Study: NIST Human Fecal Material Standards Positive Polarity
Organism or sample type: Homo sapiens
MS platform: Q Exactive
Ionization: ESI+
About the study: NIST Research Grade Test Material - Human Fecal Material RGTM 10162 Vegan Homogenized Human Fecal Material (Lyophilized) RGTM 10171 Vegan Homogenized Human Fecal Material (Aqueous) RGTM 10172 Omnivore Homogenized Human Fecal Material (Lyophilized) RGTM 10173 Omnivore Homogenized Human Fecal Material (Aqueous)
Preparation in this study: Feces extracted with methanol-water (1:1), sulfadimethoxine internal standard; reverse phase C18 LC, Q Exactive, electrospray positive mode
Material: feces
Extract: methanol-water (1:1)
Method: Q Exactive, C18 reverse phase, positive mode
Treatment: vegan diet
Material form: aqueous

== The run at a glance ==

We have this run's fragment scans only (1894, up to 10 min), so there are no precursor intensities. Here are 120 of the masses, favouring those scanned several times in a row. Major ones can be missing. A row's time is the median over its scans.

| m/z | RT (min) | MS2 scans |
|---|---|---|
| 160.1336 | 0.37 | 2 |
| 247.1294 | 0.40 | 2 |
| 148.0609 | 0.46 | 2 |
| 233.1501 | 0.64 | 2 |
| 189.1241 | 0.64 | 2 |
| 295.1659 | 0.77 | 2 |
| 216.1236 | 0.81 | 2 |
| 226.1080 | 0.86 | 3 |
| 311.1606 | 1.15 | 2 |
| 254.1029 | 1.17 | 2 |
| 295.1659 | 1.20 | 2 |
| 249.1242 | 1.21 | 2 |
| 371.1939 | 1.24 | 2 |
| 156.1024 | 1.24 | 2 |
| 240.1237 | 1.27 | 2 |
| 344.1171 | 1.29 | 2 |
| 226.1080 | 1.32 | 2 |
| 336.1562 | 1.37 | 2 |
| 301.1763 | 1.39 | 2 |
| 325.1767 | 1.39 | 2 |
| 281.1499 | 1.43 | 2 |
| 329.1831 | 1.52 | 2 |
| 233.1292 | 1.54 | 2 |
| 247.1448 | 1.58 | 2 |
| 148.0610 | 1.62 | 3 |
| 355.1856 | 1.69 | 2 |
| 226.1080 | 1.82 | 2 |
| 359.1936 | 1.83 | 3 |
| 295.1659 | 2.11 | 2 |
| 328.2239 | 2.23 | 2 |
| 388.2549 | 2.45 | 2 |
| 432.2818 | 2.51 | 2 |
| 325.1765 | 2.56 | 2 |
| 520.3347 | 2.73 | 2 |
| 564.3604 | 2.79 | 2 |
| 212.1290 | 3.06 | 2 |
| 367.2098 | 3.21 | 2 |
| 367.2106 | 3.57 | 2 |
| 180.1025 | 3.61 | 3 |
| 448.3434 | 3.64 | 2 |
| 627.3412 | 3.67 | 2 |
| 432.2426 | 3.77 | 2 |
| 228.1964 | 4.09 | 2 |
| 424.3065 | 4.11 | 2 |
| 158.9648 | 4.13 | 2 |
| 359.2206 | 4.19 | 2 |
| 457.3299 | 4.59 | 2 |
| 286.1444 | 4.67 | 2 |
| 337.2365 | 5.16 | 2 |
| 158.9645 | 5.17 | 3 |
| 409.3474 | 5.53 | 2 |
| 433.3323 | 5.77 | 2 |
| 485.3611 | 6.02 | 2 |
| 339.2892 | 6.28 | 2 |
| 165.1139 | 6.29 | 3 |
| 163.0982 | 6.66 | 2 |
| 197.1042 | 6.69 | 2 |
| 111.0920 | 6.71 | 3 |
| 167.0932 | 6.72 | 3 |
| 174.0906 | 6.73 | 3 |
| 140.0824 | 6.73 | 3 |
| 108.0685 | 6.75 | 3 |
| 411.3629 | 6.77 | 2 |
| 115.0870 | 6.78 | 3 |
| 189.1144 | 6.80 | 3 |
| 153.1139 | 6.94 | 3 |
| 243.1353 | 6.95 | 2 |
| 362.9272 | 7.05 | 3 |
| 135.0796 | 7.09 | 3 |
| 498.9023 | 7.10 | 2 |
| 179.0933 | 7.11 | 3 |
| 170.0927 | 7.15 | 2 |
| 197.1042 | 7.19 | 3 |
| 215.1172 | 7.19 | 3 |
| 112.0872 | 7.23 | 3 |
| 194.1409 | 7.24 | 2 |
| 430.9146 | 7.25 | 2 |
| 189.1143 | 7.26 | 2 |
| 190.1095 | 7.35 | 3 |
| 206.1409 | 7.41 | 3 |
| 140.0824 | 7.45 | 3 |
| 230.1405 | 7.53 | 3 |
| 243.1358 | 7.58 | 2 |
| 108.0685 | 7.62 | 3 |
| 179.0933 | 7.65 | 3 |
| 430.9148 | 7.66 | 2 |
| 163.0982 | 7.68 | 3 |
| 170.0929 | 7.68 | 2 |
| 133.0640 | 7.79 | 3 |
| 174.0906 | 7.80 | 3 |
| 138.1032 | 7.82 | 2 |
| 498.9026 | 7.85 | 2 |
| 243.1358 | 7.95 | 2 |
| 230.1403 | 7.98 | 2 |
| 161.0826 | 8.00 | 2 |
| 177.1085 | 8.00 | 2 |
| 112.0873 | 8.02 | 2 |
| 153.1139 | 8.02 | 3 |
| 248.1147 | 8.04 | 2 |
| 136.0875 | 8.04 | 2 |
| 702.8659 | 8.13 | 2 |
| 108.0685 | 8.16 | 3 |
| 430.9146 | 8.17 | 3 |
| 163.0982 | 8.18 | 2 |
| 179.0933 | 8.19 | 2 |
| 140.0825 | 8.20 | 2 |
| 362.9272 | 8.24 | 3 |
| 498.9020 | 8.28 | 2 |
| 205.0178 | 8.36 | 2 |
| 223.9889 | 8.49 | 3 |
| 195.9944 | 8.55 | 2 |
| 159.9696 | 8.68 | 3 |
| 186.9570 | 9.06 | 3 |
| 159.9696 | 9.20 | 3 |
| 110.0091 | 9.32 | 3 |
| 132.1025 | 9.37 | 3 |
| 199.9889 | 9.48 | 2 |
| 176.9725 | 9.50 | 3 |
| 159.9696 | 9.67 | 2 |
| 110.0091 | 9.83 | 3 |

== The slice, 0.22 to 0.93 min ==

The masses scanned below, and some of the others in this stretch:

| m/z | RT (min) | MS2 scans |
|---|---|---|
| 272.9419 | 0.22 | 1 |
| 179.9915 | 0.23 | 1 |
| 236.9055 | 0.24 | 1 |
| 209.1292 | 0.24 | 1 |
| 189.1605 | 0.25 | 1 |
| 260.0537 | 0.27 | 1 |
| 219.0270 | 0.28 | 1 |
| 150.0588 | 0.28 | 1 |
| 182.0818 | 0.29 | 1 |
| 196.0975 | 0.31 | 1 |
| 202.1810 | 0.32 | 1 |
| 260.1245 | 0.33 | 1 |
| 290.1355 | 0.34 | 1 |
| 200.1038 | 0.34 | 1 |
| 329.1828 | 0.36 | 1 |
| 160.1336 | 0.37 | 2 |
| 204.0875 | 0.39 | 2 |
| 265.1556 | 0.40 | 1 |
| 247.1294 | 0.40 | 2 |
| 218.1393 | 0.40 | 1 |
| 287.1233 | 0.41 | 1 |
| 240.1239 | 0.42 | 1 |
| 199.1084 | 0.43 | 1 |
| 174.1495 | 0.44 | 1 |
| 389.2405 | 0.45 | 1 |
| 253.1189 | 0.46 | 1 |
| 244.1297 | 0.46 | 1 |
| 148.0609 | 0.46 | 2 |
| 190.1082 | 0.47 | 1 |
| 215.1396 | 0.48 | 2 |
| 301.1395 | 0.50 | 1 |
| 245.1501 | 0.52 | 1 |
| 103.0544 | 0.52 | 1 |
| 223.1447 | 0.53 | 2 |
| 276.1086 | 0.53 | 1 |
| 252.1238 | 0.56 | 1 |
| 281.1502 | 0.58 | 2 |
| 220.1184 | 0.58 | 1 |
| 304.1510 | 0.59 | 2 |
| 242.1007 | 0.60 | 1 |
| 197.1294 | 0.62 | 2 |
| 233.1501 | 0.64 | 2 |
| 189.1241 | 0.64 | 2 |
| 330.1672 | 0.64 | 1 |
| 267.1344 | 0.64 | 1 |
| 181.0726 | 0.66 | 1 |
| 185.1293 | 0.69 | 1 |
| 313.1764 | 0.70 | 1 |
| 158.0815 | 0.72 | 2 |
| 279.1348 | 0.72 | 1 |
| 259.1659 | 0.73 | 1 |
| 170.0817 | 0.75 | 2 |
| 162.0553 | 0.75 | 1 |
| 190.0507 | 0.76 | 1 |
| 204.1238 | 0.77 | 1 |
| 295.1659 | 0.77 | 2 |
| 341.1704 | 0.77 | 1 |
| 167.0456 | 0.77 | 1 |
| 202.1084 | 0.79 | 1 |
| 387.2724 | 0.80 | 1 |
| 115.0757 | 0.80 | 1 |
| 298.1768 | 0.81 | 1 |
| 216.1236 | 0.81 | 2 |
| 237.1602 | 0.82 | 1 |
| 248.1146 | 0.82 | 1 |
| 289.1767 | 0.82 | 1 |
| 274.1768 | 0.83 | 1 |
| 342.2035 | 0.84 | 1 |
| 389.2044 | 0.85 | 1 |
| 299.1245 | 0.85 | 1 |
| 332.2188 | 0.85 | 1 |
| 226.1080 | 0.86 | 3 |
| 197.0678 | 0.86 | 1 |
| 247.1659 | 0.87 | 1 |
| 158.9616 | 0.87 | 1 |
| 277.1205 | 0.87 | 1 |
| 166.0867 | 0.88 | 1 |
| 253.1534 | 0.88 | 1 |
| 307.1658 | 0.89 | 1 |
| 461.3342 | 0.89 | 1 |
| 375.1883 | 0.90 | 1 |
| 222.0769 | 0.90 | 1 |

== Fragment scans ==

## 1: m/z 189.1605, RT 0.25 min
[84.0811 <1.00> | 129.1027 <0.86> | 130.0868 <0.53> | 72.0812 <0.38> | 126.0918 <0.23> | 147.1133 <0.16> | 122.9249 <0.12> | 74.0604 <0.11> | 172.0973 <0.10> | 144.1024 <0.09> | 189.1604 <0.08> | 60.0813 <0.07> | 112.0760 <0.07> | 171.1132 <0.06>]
Composition C9H21N2O2+; not identified further.
Peak assignments: 60.0813: C3H10N+ | 72.0812: C4H10N+ | 74.0604: C3H8NO+ | 84.0811: C5H10N+ | 112.0760: C6H10NO+ | 126.0918: C7H12NO+ | 129.1027: C6H13N2O+ | 130.0868: C6H12NO2+ | 144.1024: C7H14NO2+ | 147.1133: C6H15N2O2+ | 189.1604: C9H21N2O2+ (precursor)

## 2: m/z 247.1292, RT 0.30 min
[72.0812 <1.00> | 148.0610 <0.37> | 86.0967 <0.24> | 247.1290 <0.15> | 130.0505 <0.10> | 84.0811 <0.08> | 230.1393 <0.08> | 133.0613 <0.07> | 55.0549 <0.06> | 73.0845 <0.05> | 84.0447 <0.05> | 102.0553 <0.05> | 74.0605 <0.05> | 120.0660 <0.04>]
Ion C10H19N2O5+, likely [M+H]+ of C10H18N2O5; structure open. Likely class: Carboxylic acids and derivatives.
Peak assignments: 55.0549: C4H7+ | 72.0812: C4H10N+ | 74.0605: C3H8NO+ | 84.0447: C4H6NO+ | 84.0811: C5H10N+ | 86.0967: C5H12N+ | 102.0553: C4H8NO2+ | 130.0505: C5H8NO3+ | 133.0613: C4H9N2O3+ | 148.0610: C5H10NO4+ | 247.1290: C10H19N2O5+ (precursor)

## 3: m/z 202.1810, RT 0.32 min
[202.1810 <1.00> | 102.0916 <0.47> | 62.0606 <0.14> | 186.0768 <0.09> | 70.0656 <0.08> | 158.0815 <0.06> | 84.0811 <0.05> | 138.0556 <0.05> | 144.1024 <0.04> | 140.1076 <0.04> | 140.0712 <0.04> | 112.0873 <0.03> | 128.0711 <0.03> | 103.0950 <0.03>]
Composition C11H24NO2+; not identified further.
Chance of each structure for C11H23NO2 [M+H]+: 4-Hydroxy-1-(2-hydroxyethyl)-2,2,6,6-tetramethylpiperidine, CC1(C)CC(O)CC(C)(C)N1CCO 0.14 | something else 0.86
Peak assignments: 62.0606: C2H8NO+ | 70.0656: C4H8N+ | 84.0811: C5H10N+ | 102.0916: C5H12NO+ | 140.1076: C8H14NO+ | 144.1024: C7H14NO2+ | 202.1810: C11H24NO2+ (precursor)

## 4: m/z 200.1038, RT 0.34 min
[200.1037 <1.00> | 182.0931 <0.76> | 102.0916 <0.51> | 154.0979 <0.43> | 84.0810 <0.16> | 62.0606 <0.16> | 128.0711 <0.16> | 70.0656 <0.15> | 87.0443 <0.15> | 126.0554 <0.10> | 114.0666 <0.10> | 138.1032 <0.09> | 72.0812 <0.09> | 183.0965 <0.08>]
Composition C8H14N3O3+; not identified further.
Peak assignments: 62.0606: C2H8NO+ | 70.0656: C4H8N+ | 72.0812: C4H10N+ | 84.0810: C5H10N+ | 87.0443: C4H7O2+ | 102.0916: C5H12NO+ | 114.0666: C4H8N3O+ | 126.0554: C6H8NO2+ | 128.0711: C6H10NO2+ | 138.1032: C7H12N3+ | 154.0979: C7H12N3O+ | 182.0931: C8H12N3O2+ | 200.1037: C8H14N3O3+ (precursor)

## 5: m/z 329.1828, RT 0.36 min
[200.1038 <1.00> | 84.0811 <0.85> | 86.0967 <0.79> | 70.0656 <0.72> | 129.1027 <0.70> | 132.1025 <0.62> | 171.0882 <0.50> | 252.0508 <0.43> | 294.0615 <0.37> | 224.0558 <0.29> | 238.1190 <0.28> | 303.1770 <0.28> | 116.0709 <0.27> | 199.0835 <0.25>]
Ion formula probably C14H25N4O5+. This ion alone may not settle the call.
Peak assignments: 70.0656: C4H8N+ | 84.0811: C5H10N+ | 86.0967: C5H12N+ | 116.0709: C5H10NO2+ | 129.1027: C6H13N2O+ | 132.1025: C6H14NO2+ | 171.0882: C6H11N4O2+ | 199.0835: C7H11N4O3+ | 200.1038: C8H14N3O3+ | 238.1190: C11H16N3O3+

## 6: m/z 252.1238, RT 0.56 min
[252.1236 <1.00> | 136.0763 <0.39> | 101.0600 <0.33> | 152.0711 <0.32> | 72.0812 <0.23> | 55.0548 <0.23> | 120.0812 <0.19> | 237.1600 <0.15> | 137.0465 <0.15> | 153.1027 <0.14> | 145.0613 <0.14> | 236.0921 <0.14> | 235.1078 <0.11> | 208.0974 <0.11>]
Composition C13H18NO4+; not identified further.
Peak assignments: 55.0548: C4H7+ | 72.0812: C4H10N+ | 101.0600: C5H9O2+ | 120.0812: C8H10N+ | 136.0763: C8H10NO+ | 152.0711: C8H10NO2+ | 208.0974: C11H14NO3+ | 236.0921: C12H14NO4+ | 252.1236: C13H18NO4+ (precursor)

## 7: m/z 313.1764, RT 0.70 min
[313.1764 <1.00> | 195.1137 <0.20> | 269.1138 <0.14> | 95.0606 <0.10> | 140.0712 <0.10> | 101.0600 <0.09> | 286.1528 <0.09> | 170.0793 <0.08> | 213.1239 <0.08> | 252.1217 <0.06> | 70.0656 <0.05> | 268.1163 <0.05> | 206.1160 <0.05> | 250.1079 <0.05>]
Ion C15H25N2O5+; neutral C15H24N2O5, RDBE 5; structure open.
Peak assignments: 70.0656: C4H8N+ | 95.0606: C5H7N2+ | 101.0600: C5H9O2+ | 140.0712: C7H10NO2+ | 195.1137: C10H15N2O2+ | 213.1239: C10H17N2O3+ | 250.1079: C13H16NO4+ | 269.1138: C12H17N2O5+ | 286.1528: C13H22N2O5+• | 313.1764: C15H25N2O5+ (precursor)

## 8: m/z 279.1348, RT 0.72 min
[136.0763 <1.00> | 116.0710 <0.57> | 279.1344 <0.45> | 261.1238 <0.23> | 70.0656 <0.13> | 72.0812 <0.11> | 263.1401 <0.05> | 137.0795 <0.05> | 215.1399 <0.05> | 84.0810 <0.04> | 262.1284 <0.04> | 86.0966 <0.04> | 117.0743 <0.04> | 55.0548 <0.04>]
Formula C14H18N2O4, ion [M+H]+. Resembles tyrosyl-proline (NC(Cc1ccc(O)cc1)C(=O)N1CCCC1C(=O)O) but not peak for peak; possibly an isomer. Class: Organic acids and derivatives / Carboxylic acids and derivatives.
Peak assignments: 70.0656: C4H8N+ | 72.0812: C4H10N+ | 84.0810: C5H10N+ | 86.0966: C5H12N+ | 116.0710: C5H10NO2+ | 136.0763: C8H10NO+ | 279.1344: C14H19N2O4+ (precursor)

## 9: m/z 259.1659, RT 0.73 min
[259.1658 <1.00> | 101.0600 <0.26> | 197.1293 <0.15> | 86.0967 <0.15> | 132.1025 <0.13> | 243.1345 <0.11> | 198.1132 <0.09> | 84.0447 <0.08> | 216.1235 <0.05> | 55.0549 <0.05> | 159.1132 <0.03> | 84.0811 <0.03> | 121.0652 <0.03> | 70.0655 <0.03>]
Composition C12H23N2O4+; not identified further.
Peak assignments: 55.0549: C4H7+ | 70.0655: C4H8N+ | 84.0447: C4H6NO+ | 84.0811: C5H10N+ | 86.0967: C5H12N+ | 101.0600: C5H9O2+ | 121.0652: C8H9O+ | 132.1025: C6H14NO2+ | 159.1132: C7H15N2O2+ | 197.1293: C10H17N2O2+ | 198.1132: C10H16NO3+ | 216.1235: C10H18NO4+ | 243.1345: C11H19N2O4+ | 259.1658: C12H23N2O4+ (precursor)

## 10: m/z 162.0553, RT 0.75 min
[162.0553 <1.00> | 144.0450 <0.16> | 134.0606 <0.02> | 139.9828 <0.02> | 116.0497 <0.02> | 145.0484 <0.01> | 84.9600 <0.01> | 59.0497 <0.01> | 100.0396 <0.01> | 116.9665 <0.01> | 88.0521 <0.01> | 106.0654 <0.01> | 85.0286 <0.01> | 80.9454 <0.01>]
Composition C9H8NO2+; not identified further.
Peak assignments: 116.0497: C8H6N+ | 134.0606: C8H8NO+ | 144.0450: C9H6NO+ | 162.0553: C9H8NO2+ (precursor)

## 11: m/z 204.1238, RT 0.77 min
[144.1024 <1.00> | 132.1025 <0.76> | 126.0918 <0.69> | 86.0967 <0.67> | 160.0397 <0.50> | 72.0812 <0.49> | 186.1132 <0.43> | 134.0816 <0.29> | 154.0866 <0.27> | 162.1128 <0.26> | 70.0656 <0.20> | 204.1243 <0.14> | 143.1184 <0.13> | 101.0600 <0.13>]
Composition C9H18NO4+; not identified further. Likely class: Carboxylic acids and derivatives.
Peak assignments: 70.0656: C4H8N+ | 72.0812: C4H10N+ | 86.0967: C5H12N+ | 101.0600: C5H9O2+ | 126.0918: C7H12NO+ | 132.1025: C6H14NO2+ | 134.0816: C5H12NO3+ | 144.1024: C7H14NO2+ | 154.0866: C8H12NO2+ | 162.1128: C7H16NO3+ | 186.1132: C9H16NO3+ | 204.1243: C9H18NO4+ (precursor)

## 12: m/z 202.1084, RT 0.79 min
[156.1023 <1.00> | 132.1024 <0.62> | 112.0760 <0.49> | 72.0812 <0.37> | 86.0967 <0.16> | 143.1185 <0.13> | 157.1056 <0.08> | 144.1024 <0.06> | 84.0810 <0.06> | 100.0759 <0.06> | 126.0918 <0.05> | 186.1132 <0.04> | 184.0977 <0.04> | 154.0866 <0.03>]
Composition C9H16NO4+; not identified further.
Peak assignments: 72.0812: C4H10N+ | 84.0810: C5H10N+ | 86.0967: C5H12N+ | 100.0759: C5H10NO+ | 112.0760: C6H10NO+ | 126.0918: C7H12NO+ | 132.1024: C6H14NO2+ | 144.1024: C7H14NO2+ | 156.1023: C8H14NO2+

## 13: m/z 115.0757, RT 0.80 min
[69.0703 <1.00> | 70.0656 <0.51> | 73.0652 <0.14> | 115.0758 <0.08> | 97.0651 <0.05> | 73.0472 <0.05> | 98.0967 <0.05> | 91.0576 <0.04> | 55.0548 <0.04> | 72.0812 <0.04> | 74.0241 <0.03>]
Losses from the precursor: C2H2O to 73.0652, CH2O2 to 69.0703. Small ions: 73.0652 C4H9O+, 70.0656 C4H8N+, 69.0703 C5H9+. Commonly read as 70.0656 (proline immonium), though other structures fit. No confident formula. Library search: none.

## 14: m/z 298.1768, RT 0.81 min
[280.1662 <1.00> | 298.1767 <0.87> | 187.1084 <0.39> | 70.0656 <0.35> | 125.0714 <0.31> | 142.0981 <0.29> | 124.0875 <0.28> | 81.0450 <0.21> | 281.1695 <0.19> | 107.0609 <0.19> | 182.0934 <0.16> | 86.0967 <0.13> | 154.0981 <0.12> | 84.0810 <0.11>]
Ion C14H24N3O4+, likely [M+H]+ of C14H23N3O4; structure open.
Chance of each structure for C14H23N3O4 [M+H]+: O=C(O)CCCCCCC(=O)NC(CO)Cc1cnc[nH]1 (in silico) 0.18 | something else 0.82
Peak assignments: 70.0656: C4H8N+ | 81.0450: C4H5N2+ | 84.0810: C5H10N+ | 86.0967: C5H12N+ | 107.0609: C6H7N2+ | 124.0875: C6H10N3+ | 125.0714: C6H9N2O+ | 142.0981: C6H12N3O+ | 154.0981: C7H12N3O+ | 182.0934: C8H12N3O2+ | 187.1084: C8H15N2O3+ | 280.1662: C14H22N3O3+ | 298.1767: C14H24N3O4+ (precursor)

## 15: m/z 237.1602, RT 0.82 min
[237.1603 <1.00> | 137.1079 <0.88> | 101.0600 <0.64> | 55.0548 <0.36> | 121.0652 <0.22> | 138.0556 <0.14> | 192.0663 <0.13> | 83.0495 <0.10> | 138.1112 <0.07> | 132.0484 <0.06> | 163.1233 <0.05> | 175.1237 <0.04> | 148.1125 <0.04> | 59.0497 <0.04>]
Ion formula probably C13H21N2O2+.
Peak assignments: 55.0548: C4H7+ | 59.0497: C3H7O+ | 83.0495: C5H7O+ | 101.0600: C5H9O2+ | 121.0652: C8H9O+ | 137.1079: C8H13N2+ | 138.0556: C7H8NO2+ | 148.1125: C10H14N+ | 163.1233: C10H15N2+ | 175.1237: C11H15N2+ | 237.1603: C13H21N2O2+ (precursor)

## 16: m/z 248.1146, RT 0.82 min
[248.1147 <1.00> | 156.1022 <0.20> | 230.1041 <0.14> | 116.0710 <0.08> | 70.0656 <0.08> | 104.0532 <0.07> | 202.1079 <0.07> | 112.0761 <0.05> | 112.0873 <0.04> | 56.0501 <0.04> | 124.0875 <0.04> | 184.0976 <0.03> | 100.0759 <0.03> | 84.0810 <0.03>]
Ion formula probably C11H14N5O2+.
Peak assignments: 56.0501: C3H6N+ | 70.0656: C4H8N+ | 84.0810: C5H10N+ | 100.0759: C5H10NO+ | 112.0761: C6H10NO+ | 112.0873: C5H10N3+ | 116.0710: C5H10NO2+ | 124.0875: C6H10N3+ | 230.1041: C11H12N5O+ | 248.1147: C11H14N5O2+ (precursor)

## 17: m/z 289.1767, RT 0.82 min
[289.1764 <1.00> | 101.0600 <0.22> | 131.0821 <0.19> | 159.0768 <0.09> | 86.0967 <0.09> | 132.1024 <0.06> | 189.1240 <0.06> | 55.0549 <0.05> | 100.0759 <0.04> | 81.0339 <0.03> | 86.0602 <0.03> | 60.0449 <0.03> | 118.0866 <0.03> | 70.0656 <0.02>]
Composition C13H25N2O5+; not identified further. Likely class: Carboxylic acids and derivatives.
Peak assignments: 55.0549: C4H7+ | 60.0449: C2H6NO+ | 70.0656: C4H8N+ | 81.0339: C5H5O+ | 86.0602: C4H8NO+ | 86.0967: C5H12N+ | 100.0759: C5H10NO+ | 101.0600: C5H9O2+ | 118.0866: C5H12NO2+ | 131.0821: C5H11N2O2+ | 132.1024: C6H14NO2+ | 159.0768: C6H11N2O3+ | 189.1240: C8H17N2O3+ | 289.1764: C13H25N2O5+ (precursor)

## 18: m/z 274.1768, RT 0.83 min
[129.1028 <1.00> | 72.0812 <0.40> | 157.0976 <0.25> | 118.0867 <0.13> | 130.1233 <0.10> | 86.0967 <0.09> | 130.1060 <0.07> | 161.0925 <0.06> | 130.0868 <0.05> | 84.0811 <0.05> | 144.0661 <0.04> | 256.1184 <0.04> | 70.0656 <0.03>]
Ion C12H24N3O4+, likely [M+H]+ of C12H23N3O4; structure open.
Chance of each structure for C12H23N3O4 [M+H]+: Gly-Val-Val, CC(C)C(NC(=O)C(NC(=O)CN)C(C)C)C(=O)O 0.45 | Val-Gly-Val, CC(C)C(N)C(=O)NCC(=O)NC(C(=O)O)C(C)C 0.05 | something else 0.50
Peak assignments: 72.0812: C4H10N+ | 84.0811: C5H10N+ | 86.0967: C5H12N+ | 118.0867: C5H12NO2+ | 129.1028: C6H13N2O+ | 130.0868: C6H12NO2+ | 130.1233: C7H16NO+ | 157.0976: C7H13N2O2+ | 161.0925: C6H13N2O3+

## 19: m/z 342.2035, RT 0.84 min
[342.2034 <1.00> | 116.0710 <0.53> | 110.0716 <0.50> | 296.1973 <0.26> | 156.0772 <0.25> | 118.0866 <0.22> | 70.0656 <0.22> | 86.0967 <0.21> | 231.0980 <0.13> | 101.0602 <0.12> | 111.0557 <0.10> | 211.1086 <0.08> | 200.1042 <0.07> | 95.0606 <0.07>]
Ion C16H28N3O5+, likely [M+H]+ of C16H27N3O5; structure open.
Peak assignments: 70.0656: C4H8N+ | 86.0967: C5H12N+ | 95.0606: C5H7N2+ | 101.0602: C5H9O2+ | 110.0716: C5H8N3+ | 111.0557: C5H7N2O+ | 116.0710: C5H10NO2+ | 118.0866: C5H12NO2+ | 156.0772: C6H10N3O2+ | 200.1042: C8H14N3O3+ | 211.1086: C10H15N2O3+ | 231.0980: C9H15N2O5+ | 296.1973: C15H26N3O3+ | 342.2034: C16H28N3O5+ (precursor)

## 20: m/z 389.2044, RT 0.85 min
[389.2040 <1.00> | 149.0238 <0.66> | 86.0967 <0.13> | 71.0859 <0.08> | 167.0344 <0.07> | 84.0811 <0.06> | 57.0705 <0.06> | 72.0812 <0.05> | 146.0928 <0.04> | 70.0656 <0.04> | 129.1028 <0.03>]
Ion C16H29N4O7+, likely [M+H]+ of C16H28N4O7; structure open. A better scan would help confirm this.
Chance of each structure for C16H28N4O7 [M+H]+: Glu-Gln-Leu, CC(C)CC(NC(=O)C(CCC(N)=O)NC(=O)C(N)CCC(=O)O)C(=O)O 0.16 | Gln-Glu-Leu, CC(C)CC(NC(=O)C(CCC(=O)O)NC(=O)C(N)CCC(N)=O)C(=O)O 0.06 | Glu-Gln-Ile, CCC(C)C(NC(=O)C(CCC(N)=O)NC(=O)C(N)CCC(=O)O)C(=O)O 0.03 | something else 0.75
Peak assignments: 57.0705: C4H9+ | 70.0656: C4H8N+ | 71.0859: C5H11+ | 72.0812: C4H10N+ | 84.0811: C5H10N+ | 86.0967: C5H12N+ | 129.1028: C6H13N2O+ | 146.0928: C5H12N3O2+ | 149.0238: C8H5O3+ | 167.0344: C8H7O4+ | 389.2040: C16H29N4O7+ (precursor)

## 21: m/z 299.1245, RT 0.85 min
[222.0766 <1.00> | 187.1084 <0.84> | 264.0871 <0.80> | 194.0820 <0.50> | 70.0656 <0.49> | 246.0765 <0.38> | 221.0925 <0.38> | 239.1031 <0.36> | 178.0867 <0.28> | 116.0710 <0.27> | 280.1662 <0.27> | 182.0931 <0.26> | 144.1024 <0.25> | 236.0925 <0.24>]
Ion formula probably C13H19N2O6+.
Chance of each structure for C13H15NO6 [M+NH4]+: O=C(O)CCc1cc(O)c2n(c1=O)C(C(=O)O)CCC2 0.16 | something else 0.84
Peak assignments: 70.0656: C4H8N+ | 116.0710: C5H10NO2+ | 144.1024: C7H14NO2+ | 178.0867: C10H12NO2+ | 187.1084: C8H15N2O3+ | 194.0820: C10H12NO3+ | 221.0925: C11H13N2O3+ | 222.0766: C11H12NO4+ | 236.0925: C12H14NO4+ | 239.1031: C11H15N2O4+ | 246.0765: C13H12NO4+ | 264.0871: C13H14NO5+

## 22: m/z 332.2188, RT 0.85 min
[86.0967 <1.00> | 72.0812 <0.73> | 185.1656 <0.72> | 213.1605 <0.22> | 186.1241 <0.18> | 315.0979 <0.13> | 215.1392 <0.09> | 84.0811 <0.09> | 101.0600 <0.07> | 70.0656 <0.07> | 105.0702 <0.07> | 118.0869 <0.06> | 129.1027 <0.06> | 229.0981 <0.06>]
Ion C15H30N3O5+, likely [M+H]+ of C15H29N3O5; structure open.
Chance of each structure for C15H29N3O5 [M+H]+: Leu-Val-Thr, CC(C)CC(N)C(=O)NC(C(=O)NC(C(=O)O)C(C)O)C(C)C 0.08 | Ile-Val-Thr, CCC(C)C(N)C(=O)NC(C(=O)NC(C(=O)O)C(C)O)C(C)C 0.03 | something else 0.89
Peak assignments: 70.0656: C4H8N+ | 72.0812: C4H10N+ | 84.0811: C5H10N+ | 86.0967: C5H12N+ | 101.0600: C5H9O2+ | 105.0702: C8H9+ | 118.0869: C5H12NO2+ | 129.1027: C6H13N2O+ | 185.1656: C10H21N2O+ | 186.1241: C8H16N3O2+ | 213.1605: C11H21N2O2+ | 215.1392: C10H19N2O3+

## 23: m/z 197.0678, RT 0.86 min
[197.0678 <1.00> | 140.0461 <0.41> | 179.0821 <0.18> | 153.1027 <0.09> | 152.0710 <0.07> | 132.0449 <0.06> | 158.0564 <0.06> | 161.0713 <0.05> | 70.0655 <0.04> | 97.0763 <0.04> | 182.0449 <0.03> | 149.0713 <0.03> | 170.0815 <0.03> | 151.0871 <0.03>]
Ion C7H9N4O3+, likely [M+H]+ of C7H8N4O3; structure open.
Chance of each structure for C7H8N4O3 [M+H]+: 1,7-dimethyluric acid, Cn1c(=O)[nH]c2[nH]c(=O)n(C)c2c1=O 0.28 | 1,9-dimethyluric acid, Cn1c(=O)[nH]c2c([nH]c(=O)n2C)c1=O 0.04 | 1,3-dimethyluric acid, Cn1c(=O)c2[nH]c(=O)[nH]c2n(C)c1=O 0.04 | something else 0.64
Peak assignments: 70.0655: C4H8N+ | 97.0763: C5H9N2+ | 140.0461: C5H6N3O2+ | 158.0564: C5H8N3O3+ | 197.0678: C7H9N4O3+ (precursor)

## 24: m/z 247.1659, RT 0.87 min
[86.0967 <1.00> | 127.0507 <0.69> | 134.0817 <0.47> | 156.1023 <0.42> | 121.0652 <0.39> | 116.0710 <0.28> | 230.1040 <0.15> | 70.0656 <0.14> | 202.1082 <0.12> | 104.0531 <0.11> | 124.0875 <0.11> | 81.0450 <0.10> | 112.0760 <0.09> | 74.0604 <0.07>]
Ion C11H23N2O4+, likely [M+H]+ of C11H22N2O4; structure open.
Peak assignments: 70.0656: C4H8N+ | 74.0604: C3H8NO+ | 81.0450: C4H5N2+ | 86.0967: C5H12N+ | 112.0760: C6H10NO+ | 116.0710: C5H10NO2+ | 121.0652: C8H9O+ | 127.0507: C5H7N2O2+ | 134.0817: C5H12NO3+ | 156.1023: C8H14NO2+ | 202.1082: C9H16NO4+

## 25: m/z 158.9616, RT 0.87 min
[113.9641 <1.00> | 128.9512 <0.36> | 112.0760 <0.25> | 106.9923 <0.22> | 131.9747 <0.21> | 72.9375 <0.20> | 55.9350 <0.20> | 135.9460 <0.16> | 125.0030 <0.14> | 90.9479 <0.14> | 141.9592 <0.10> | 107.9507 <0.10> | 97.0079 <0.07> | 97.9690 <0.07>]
Likely salt cluster ion.

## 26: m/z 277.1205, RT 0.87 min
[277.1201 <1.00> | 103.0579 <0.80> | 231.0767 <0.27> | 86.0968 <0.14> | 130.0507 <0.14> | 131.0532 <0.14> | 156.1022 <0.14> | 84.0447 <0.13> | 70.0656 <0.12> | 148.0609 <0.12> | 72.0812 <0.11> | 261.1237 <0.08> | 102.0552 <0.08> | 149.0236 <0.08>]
Small ions: 156.1022 C8H14NO2+, 148.0609 C5H10NO4+, 130.0507 C5H8NO3+, 102.0552 C4H8NO2+, 86.0968 C5H12N+, 84.0447 C4H6NO+, 72.0812 C4H10N+, 70.0656 C4H8N+. Commonly read as 86.0968 (leucine or isoleucine immonium), 84.0447 (glutamate or glutamine fragment), 70.0656 (proline immonium), though other structures fit. No confident formula. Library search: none.

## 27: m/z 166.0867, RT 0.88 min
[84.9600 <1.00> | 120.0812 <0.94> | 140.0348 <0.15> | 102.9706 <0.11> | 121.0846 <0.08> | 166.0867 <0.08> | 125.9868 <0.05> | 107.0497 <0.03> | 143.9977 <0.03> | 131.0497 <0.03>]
Composition C9H12NO2+; not identified further. May be an in-source fragment. Some main peaks are unassigned, so the spectrum may be mixed.

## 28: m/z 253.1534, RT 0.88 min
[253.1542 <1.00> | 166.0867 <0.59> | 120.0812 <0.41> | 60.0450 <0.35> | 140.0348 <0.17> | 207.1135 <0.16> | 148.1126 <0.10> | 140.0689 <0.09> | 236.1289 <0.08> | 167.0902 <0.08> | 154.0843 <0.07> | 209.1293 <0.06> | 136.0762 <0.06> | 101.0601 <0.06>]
Ion C11H22N2NaO3+, likely [M+Na]+ of C11H22N2O3; structure open. Likely class: Carboxylic acids and derivatives.
Chance of each structure for C11H22N2O3 [M+Na]+: ValylIsoleucine, CCC(C)C(NC(=O)C(N)C(C)C)C(=O)O 0.05 | Valylleucine, CC(C)CC(NC(=O)C(N)C(C)C)C(=O)O 0.04 | H-Ile-Val-OH, CCC(C)C(N)C(=O)NC(C(=O)O)C(C)C 0.03 | Leucylvaline, CC(C)CC(N)C(=O)NC(C(=O)O)C(C)C 0.03 | something else 0.85
Peak assignments: 60.0450: C2H6NO+ | 101.0601: C5H9O2+ | 120.0812: C8H10N+ | 136.0762: C8H10NO+ | 140.0689: C5H11NNaO2+ | 148.1126: C10H14N+ | 154.0843: C6H13NNaO2+ | 166.0867: C9H12NO2+ | 253.1542: C11H22N2NaO3+ (precursor)

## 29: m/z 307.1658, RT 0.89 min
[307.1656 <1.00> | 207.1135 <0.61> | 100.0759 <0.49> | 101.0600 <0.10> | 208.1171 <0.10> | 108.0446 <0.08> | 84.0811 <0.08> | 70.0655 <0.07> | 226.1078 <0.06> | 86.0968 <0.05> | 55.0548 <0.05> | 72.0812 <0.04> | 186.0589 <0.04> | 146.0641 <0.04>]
Ion formula probably C16H23N2O4+. The call may need more than this one scan.
Peak assignments: 55.0548: C4H7+ | 70.0655: C4H8N+ | 72.0812: C4H10N+ | 84.0811: C5H10N+ | 86.0968: C5H12N+ | 100.0759: C5H10NO+ | 101.0600: C5H9O2+ | 108.0446: C6H6NO+ | 207.1135: C11H15N2O2+ | 226.1078: C11H16NO4+ | 307.1656: C16H23N2O4+ (precursor)

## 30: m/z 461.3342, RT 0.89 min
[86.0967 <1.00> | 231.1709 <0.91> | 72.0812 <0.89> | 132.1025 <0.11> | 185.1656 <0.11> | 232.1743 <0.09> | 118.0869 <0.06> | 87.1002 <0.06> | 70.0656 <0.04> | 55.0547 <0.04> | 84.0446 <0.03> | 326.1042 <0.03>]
Elutes with scan 28, and the two masses fit one molecule, C11H22N2O3, as [M+Na]+ there and [2M+H]+ here. The ion is then C22H45N4O6+.
Peak assignments: 72.0812: C4H10N+ | 86.0967: C5H12N+ | 118.0869: C5H12NO2+ | 132.1025: C6H14NO2+ | 185.1656: C10H21N2O+ | 231.1709: C11H23N2O3+

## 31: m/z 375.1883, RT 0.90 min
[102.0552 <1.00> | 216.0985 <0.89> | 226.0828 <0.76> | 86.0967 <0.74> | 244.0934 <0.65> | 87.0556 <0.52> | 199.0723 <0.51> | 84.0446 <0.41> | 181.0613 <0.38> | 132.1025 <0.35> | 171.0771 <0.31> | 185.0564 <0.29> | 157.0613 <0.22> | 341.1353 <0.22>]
Tentatively Asn-Glu-Ile, CCC(C)C(NC(=O)C(CCC(=O)O)NC(=O)C(N)CC(N)=O)C(=O)O or a related isomer (C15H26N4O7, [M+H]+). Likely class: Polypeptides.
Chance of each structure for C15H26N4O7 [M+H]+: Asn-Glu-Ile, CCC(C)C(NC(=O)C(CCC(=O)O)NC(=O)C(N)CC(N)=O)C(=O)O 0.34 | Asn-Glu-Leu, CC(C)CC(NC(=O)C(CCC(=O)O)NC(=O)C(N)CC(N)=O)C(=O)O 0.03 | something else 0.63
Peak assignments: 84.0446: C4H6NO+ | 86.0967: C5H12N+ | 87.0556: C3H7N2O+ | 102.0552: C4H8NO2+ | 132.1025: C6H14NO2+ | 157.0613: C6H9N2O3+ | 171.0771: C7H11N2O3+ | 181.0613: C8H9N2O3+ | 185.0564: C7H9N2O4+ | 199.0723: C8H11N2O4+ | 216.0985: C8H14N3O4+ | 226.0828: C9H12N3O4+ | 244.0934: C9H14N3O5+

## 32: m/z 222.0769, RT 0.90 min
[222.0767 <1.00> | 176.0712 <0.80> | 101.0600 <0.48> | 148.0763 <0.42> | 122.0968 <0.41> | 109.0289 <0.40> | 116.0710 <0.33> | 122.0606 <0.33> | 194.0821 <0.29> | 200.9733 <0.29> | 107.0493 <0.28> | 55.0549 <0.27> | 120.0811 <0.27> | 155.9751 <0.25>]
Composition C11H12NO4+; not identified further.
Peak assignments: 55.0549: C4H7+ | 101.0600: C5H9O2+ | 107.0493: C7H7O+ | 109.0289: C6H5O2+ | 120.0811: C8H10N+ | 122.0606: C7H8NO+ | 122.0968: C8H12N+ | 148.0763: C9H10NO+ | 176.0712: C10H10NO2+ | 194.0821: C10H12NO3+ | 222.0767: C11H12NO4+ (precursor)

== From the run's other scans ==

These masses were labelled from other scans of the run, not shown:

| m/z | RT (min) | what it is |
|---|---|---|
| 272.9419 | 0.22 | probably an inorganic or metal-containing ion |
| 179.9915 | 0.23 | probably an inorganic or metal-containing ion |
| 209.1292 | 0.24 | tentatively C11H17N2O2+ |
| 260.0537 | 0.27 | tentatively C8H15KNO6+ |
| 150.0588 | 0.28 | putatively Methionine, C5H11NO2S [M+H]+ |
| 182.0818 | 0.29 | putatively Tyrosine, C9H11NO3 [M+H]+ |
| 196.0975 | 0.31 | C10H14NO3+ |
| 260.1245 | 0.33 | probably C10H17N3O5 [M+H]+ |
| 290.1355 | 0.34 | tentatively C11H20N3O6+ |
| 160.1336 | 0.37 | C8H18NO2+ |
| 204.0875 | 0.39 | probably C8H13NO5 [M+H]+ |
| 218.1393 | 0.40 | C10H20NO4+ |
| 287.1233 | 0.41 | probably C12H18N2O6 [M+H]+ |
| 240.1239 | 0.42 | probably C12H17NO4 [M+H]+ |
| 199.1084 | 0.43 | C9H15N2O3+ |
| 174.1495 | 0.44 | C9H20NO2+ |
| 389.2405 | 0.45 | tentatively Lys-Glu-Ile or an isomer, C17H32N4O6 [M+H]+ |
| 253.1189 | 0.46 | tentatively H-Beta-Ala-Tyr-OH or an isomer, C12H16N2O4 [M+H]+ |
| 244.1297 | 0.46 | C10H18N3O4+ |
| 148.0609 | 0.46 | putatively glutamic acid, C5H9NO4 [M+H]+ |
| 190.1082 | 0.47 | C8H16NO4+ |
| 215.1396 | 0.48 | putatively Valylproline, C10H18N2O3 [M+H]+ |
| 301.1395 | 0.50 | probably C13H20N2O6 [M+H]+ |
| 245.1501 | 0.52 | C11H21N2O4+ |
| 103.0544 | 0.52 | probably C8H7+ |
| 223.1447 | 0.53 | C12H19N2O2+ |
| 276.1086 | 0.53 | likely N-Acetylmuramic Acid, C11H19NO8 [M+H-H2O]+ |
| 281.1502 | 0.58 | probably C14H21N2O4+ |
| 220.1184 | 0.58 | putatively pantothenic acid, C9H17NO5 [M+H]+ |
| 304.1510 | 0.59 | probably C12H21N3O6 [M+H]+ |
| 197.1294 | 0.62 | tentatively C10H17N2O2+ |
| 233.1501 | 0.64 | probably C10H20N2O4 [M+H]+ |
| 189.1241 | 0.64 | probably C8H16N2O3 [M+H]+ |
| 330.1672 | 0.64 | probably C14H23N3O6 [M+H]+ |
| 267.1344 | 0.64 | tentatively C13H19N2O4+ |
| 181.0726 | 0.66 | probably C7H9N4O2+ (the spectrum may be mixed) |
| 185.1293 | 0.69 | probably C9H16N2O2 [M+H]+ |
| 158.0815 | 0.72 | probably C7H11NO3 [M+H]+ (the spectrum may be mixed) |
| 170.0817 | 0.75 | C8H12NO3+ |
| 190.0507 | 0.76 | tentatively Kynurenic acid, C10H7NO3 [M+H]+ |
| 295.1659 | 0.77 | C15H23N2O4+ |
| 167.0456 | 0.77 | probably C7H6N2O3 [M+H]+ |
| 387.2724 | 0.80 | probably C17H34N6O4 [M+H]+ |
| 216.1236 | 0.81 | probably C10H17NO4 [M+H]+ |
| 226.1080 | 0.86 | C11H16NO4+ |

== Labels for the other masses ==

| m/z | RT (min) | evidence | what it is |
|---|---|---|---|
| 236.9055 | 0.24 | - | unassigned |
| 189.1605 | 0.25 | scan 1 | C9H21N2O2+ |
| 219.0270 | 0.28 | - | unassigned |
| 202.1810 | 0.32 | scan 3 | C11H24NO2+ |
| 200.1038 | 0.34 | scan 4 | C8H14N3O3+ |
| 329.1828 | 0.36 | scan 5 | tentatively C14H25N4O5+ |
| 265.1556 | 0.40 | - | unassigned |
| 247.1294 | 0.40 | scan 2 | probably C10H18N2O5 [M+H]+ |
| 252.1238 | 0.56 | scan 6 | C13H18NO4+ |
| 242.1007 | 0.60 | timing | probably [M+Na]+ of the molecule that gives 220.1184 (putatively pantothenic acid) |
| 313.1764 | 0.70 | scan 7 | C15H25N2O5+ |
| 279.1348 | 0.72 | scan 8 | tentatively tyrosyl-proline or an isomer, C14H18N2O4 [M+H]+ |
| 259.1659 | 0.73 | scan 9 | C12H23N2O4+ |
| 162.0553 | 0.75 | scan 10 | C9H8NO2+ |
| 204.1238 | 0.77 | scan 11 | C9H18NO4+ |
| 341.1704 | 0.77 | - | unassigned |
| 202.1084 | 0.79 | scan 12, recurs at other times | C9H16NO4+ (perhaps background, or a peak's tail) |
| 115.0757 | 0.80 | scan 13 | unassigned |
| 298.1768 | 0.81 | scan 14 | probably C14H23N3O4 [M+H]+ |
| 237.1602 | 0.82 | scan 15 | tentatively C13H21N2O2+ |
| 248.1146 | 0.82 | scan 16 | tentatively C11H14N5O2+ |
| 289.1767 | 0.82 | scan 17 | C13H25N2O5+ |
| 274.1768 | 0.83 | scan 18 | probably C12H23N3O4 [M+H]+ |
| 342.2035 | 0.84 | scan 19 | probably C16H27N3O5 [M+H]+ |
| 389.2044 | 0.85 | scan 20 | probably C16H28N4O7 [M+H]+ |
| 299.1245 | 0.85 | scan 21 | tentatively C13H19N2O6+ |
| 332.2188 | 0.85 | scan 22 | probably C15H29N3O5 [M+H]+ |
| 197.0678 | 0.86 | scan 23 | probably C7H8N4O3 [M+H]+ |
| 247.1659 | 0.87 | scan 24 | probably C11H22N2O4 [M+H]+ |
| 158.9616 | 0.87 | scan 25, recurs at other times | probably a salt cluster ion (perhaps background, or a peak's tail) |
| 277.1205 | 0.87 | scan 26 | unassigned |
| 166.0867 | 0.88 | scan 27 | probably C9H12NO2+ (the spectrum may be mixed) |
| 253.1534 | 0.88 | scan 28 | probably C11H22N2O3 [M+Na]+ |
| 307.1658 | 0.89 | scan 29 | tentatively C16H23N2O4+ |
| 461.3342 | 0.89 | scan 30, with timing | probably [2M+H]+ of the molecule that gives 253.1534 (C11H22N2O3) |
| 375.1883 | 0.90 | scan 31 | tentatively Asn-Glu-Ile or an isomer, C15H26N4O7 [M+H]+ |
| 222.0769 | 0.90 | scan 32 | C11H12NO4+ |

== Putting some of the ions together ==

- At 0.58 min, 2 masses probably come from one molecule, putatively pantothenic acid (C9H17NO5): 220.1184 [M+H]+ and 242.1007 [M+Na]+.
- At 0.88 min, 2 masses probably come from one molecule, C11H22N2O3: 253.1534 [M+Na]+ and 461.3342 [2M+H]+.